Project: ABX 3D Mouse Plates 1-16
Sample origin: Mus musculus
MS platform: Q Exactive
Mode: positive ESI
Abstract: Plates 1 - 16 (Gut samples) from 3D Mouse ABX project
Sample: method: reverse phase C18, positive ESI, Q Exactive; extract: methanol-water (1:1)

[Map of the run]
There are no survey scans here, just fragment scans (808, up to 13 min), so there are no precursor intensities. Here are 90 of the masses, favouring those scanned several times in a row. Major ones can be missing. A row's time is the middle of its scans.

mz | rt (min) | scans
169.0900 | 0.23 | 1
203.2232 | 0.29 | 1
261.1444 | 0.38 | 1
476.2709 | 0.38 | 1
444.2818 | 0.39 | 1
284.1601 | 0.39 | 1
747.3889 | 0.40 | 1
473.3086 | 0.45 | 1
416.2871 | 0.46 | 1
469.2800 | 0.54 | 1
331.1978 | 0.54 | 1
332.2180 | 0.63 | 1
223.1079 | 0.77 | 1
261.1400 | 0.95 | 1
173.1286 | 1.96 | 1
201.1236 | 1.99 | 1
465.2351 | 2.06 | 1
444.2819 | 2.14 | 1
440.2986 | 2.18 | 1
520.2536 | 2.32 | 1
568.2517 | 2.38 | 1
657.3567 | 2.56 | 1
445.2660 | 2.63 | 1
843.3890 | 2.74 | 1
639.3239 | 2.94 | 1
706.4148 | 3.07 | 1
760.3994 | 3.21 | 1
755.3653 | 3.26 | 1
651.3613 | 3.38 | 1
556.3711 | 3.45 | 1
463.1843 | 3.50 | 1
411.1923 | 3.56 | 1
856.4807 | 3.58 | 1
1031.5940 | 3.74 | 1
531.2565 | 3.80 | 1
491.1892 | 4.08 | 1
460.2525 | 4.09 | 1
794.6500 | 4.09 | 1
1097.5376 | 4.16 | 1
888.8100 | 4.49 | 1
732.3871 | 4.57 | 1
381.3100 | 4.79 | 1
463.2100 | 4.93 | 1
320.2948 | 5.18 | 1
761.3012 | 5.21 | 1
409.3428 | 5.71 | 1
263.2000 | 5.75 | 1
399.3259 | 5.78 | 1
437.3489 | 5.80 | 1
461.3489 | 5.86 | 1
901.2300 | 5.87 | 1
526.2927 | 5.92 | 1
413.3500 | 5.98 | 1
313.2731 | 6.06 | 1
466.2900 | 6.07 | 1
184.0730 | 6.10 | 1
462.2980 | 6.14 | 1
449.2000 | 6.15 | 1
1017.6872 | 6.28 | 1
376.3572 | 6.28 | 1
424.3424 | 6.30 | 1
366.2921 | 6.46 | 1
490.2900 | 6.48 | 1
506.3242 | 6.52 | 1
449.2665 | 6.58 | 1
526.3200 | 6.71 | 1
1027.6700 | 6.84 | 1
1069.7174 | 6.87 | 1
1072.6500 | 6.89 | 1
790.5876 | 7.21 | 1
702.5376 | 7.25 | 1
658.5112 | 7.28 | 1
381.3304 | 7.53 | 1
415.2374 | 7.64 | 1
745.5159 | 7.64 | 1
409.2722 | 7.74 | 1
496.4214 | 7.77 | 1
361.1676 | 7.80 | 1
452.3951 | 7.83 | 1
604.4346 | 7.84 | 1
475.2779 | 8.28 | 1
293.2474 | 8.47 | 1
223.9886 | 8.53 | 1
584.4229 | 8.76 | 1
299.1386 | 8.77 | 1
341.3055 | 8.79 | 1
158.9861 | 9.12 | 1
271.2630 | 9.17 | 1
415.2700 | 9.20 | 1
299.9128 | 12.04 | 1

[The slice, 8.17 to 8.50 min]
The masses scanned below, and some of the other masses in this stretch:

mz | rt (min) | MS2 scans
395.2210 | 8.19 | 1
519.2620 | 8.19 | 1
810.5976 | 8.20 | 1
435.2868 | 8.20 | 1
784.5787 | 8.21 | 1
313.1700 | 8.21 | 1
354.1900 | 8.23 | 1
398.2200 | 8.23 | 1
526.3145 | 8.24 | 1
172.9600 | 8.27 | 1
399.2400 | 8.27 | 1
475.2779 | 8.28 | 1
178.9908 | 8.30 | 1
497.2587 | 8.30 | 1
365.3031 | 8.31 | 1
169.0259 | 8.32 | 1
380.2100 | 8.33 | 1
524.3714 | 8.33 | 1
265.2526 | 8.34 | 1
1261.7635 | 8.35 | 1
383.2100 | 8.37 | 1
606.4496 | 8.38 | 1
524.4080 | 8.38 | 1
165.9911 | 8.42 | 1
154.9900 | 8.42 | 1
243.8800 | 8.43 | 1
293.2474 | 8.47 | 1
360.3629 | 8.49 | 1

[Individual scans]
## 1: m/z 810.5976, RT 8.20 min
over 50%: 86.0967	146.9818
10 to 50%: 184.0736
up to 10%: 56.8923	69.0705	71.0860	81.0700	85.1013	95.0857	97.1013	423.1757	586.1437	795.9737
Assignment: Tentative composition C46H85NO8P+. A better scan would help confirm this. Some main peaks are unassigned, so the spectrum may be mixed.

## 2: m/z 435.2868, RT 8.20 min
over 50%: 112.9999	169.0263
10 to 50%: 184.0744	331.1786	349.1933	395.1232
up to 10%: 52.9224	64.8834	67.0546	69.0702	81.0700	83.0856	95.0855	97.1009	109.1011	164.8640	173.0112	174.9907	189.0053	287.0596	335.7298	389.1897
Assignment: C22H44O6P+; most likely C22H43O6P as [M+H]+. No structure assigned. A better scan would help confirm this.
Annotated peaks: 169.0263: C4H10O5P+; 112.9999: CH6O4P+; 109.1011: C8H13+; 97.1009: C7H13+; 95.0855: C7H11+; 83.0856: C6H11+; 81.0700: C6H9+; 69.0702: C5H9+; 67.0546: C5H7+
Ranked candidates for C22H43O6P [M+H]+: CCCCCCCCC=CCCCCCCC=COCC(O)COP(=O)(O)OC (in silico) (13%); other (87%)

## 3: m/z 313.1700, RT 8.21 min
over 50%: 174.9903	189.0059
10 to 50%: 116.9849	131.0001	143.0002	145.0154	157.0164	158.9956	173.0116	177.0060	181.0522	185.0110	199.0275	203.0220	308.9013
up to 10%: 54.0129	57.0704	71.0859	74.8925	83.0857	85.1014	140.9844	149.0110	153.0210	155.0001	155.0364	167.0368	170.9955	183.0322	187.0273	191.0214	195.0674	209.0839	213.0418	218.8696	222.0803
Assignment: Small ions: 85.1014 C6H13+, 83.0857 C6H11+, 71.0859 C5H11+, 57.0704 C4H9+.

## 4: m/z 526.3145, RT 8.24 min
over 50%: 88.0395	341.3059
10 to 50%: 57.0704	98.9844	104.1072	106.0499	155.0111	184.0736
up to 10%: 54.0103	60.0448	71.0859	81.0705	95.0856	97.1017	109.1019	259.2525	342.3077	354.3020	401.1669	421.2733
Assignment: A weak lead: LPS 18:0, C24H48NO9P, [M+H]+.
Annotated peaks: 421.2733: C21H42O6P+; 354.3020: C21H40NO3+; 341.3059: C21H41O3+; 184.0736: C5H15NO4P+; 155.0111: C3H8O5P+; 109.1019: C8H13+; 106.0499: C3H8NO3+; 104.1072: C5H14NO+; 98.9844: H4O4P+; 97.1017: C7H13+; 95.0856: C7H11+; 88.0395: C3H6NO2+; 81.0705: C6H9+; 71.0859: C5H11+; 60.0448: C2H6NO+; 57.0704: C4H9+

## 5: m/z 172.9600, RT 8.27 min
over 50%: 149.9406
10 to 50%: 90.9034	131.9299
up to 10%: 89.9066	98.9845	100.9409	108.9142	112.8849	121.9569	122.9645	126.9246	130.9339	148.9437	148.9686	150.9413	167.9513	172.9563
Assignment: Likely inorganic or metal-containing ion.

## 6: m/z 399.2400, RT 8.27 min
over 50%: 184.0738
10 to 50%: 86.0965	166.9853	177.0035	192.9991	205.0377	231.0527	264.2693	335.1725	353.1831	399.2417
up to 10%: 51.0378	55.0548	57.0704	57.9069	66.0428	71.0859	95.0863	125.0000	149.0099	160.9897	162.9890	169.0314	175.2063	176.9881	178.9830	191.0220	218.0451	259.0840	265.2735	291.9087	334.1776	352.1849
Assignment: Small ions: 95.0863 C7H11+, 86.0965 C5H12N+, 71.0859 C5H11+, 57.0704 C4H9+, 55.0548 C4H7+.

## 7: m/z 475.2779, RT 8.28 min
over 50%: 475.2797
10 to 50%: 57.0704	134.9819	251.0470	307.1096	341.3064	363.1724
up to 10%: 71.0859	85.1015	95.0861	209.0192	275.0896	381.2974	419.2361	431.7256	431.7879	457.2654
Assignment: Tentatively CCCCCCCCCCCCCCCCCC(=O)OCC(O)COP(=O)(O)OC or a related isomer (C22H45O7P, [M+Na]+).
Annotated peaks: 475.2797: C22H45NaO7P+ (precursor); 381.2974: C21H42NaO4+; 341.3064: C21H41O3+; 209.0192: C4H11NaO6P+; 134.9819: CH5NaO4P+; 95.0861: C7H11+; 85.1015: C6H13+; 71.0859: C5H11+; 57.0704: C4H9+

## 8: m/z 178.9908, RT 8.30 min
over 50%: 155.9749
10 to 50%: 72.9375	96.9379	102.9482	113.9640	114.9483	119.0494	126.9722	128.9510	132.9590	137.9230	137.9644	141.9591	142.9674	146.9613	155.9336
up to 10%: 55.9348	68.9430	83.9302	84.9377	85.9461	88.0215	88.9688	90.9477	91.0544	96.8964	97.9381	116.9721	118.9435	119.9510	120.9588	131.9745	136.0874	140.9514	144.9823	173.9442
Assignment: Likely inorganic or metal-containing ion.

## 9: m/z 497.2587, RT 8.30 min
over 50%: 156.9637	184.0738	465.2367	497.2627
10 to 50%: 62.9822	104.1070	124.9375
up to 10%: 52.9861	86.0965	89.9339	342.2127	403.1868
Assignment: Appears at about the same time as scan 7, and the two masses fit one molecule, C22H45O7P, as [M+Na]+ there and [M+2Na-H]+ here. From this scan alone: Small ions: 104.1070 C5H14NO+, 86.0965 C5H12N+. Often a marker: 104.1070 (choline); isomers are possible.

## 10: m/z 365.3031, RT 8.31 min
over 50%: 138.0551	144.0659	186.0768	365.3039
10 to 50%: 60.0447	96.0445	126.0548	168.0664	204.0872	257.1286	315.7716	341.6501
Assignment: Small ions: 144.0659 C6H10NO3+, 138.0551 C7H8NO2+, 96.0445 C5H6NO+, 60.0447 C2H6NO+.

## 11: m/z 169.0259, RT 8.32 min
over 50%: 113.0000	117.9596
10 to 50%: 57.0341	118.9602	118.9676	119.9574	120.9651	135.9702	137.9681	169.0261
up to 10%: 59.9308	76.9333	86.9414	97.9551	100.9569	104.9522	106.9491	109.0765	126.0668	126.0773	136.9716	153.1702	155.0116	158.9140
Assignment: The ion is C4H10O5P+. A better scan would help confirm this. Some main peaks are unassigned, so the spectrum may be mixed.

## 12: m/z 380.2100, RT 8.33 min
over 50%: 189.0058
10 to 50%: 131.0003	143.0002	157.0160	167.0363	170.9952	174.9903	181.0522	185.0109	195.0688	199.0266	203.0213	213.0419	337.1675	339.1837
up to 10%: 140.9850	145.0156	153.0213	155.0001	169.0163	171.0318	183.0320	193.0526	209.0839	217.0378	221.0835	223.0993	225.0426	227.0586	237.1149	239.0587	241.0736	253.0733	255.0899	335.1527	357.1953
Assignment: Likely metal adduct ion.

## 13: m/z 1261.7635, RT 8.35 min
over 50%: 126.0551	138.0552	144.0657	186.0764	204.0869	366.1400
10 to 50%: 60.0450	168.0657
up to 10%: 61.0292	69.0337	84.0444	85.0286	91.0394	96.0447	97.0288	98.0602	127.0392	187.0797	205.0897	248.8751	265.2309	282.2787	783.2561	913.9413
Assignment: Tentative composition C60H113N2O25+. Another ion of the same compound would help confirm this.
Annotated peaks: 366.1400: C14H24NO10+; 204.0869: C8H14NO5+; 186.0764: C8H12NO4+; 168.0657: C8H10NO3+; 144.0657: C6H10NO3+; 138.0552: C7H8NO2+; 126.0551: C6H8NO2+; 98.0602: C5H8NO+; 96.0447: C5H6NO+; 60.0450: C2H6NO+

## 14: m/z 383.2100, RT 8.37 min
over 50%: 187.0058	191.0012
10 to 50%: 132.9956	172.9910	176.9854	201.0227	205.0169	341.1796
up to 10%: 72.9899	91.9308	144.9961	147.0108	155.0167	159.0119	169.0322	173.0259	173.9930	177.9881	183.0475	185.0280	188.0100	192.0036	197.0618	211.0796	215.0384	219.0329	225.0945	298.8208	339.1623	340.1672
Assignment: Tentative formulas, best first: C17H35O7S+, score 0.66. The first would be C17H34O7S as [M+H]+. Assuming C17H35O7S+: fragment formulas: 205.0169 C7H9O5S+, 201.0227 C8H9O4S+, 191.0012 C6H7O5S+, 187.0058 C7H7O4S+, 185.0280 C8H9O3S+, 183.0475 C9H11O2S+, 176.9854 C5H5O5S+, 172.9910 C6H5O4S+, 169.0322 C8H9O2S+, 159.0119 C6H7O3S+, 155.0167 C7H7O2S+, 147.0108 C5H7O3S+, 144.9961 C5H5O3S+, 132.9956 C4H5O3S+.

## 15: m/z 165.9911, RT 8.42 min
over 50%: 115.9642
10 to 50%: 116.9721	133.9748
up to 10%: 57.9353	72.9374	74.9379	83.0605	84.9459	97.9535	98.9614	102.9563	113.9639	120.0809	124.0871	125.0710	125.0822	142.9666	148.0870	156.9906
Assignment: Likely inorganic or metal-containing ion.

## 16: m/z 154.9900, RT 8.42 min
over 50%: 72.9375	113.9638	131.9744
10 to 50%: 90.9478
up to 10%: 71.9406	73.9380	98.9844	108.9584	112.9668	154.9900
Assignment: Likely inorganic or metal-containing ion.

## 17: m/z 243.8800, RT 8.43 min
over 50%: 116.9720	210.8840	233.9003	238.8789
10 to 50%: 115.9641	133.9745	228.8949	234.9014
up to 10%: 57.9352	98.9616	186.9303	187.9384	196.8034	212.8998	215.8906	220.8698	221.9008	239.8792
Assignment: Likely inorganic or metal-containing ion.

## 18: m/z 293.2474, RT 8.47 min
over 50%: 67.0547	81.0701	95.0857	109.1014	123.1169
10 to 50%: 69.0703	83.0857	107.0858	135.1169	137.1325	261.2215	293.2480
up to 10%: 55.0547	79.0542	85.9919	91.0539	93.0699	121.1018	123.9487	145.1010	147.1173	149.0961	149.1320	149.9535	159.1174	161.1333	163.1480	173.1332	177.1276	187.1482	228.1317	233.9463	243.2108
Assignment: A weak lead: FA 18:3 methyl ester, C19H32O2, [M+H]+.
Annotated peaks: 293.2480: C19H33O2+ (precursor); 261.2215: C18H29O+; 243.2108: C18H27+; 177.1276: C12H17O+; 163.1480: C12H19+; 159.1174: C12H15+; 149.1320: C11H17+; 149.0961: C10H13O+; 147.1173: C11H15+; 145.1010: C11H13+; 137.1325: C10H17+; 135.1169: C10H15+; 123.1169: C9H15+; 121.1018: C9H13+; 109.1014: C8H13+; 107.0858: C8H11+; 95.0857: C7H11+; 93.0699: C7H9+; 91.0539: C7H7+; 83.0857: C6H11+; 81.0701: C6H9+; 79.0542: C6H7+; 69.0703: C5H9+; 67.0547: C5H7+

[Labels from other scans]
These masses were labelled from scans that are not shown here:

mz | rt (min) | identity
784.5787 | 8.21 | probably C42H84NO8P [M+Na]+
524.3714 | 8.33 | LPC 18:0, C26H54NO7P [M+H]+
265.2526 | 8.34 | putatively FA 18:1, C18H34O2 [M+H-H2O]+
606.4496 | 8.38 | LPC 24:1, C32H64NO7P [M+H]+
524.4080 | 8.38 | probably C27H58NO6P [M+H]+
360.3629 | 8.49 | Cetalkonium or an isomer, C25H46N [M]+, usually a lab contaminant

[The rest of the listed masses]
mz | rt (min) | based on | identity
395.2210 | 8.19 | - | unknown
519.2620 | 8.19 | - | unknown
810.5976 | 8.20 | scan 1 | tentatively C46H85NO8P+ (the spectrum may be mixed)
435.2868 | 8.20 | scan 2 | probably C22H43O6P [M+H]+
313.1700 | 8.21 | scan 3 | unknown
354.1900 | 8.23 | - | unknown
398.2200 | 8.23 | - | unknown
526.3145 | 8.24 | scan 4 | tentatively LPS 18:0, C24H48NO9P [M+H]+
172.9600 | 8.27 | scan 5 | probably an inorganic or metal-containing ion
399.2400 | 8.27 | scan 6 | unknown
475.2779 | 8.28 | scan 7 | tentatively CCCCCCCCCCCCCCCCCC(=O)OCC(O)COP(=O)(O)OC or an isomer, C22H45O7P [M+Na]+
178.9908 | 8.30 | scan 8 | probably an inorganic or metal-containing ion
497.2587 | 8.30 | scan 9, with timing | probably [M+2Na-H]+ of the molecule that gives 475.2779 (tentatively CCCCCCCCCCCCCCCCCC(=O)OCC(O)COP(=O)(O)OC or an isomer)
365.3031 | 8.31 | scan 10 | unknown
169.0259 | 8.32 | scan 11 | probably C4H10O5P+ (the spectrum may be mixed)
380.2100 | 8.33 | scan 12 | probably a metal adduct ion
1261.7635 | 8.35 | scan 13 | tentatively C60H113N2O25+
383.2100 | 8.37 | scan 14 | unknown
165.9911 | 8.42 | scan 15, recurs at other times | probably an inorganic or metal-containing ion (perhaps background, or a peak's tail)
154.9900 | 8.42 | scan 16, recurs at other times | probably an inorganic or metal-containing ion (perhaps background, or a peak's tail)
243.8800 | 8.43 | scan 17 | probably an inorganic or metal-containing ion
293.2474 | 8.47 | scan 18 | tentatively FA 18:3 methyl ester, C19H32O2 [M+H]+

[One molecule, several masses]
- At 8.28 min, 2 masses probably come from one molecule, tentatively CCCCCCCCCCCCCCCCCC(=O)OCC(O)COP(=O)(O)OC or an isomer (C22H45O7P): 475.2779 [M+Na]+ and 497.2587 [M+2Na-H]+.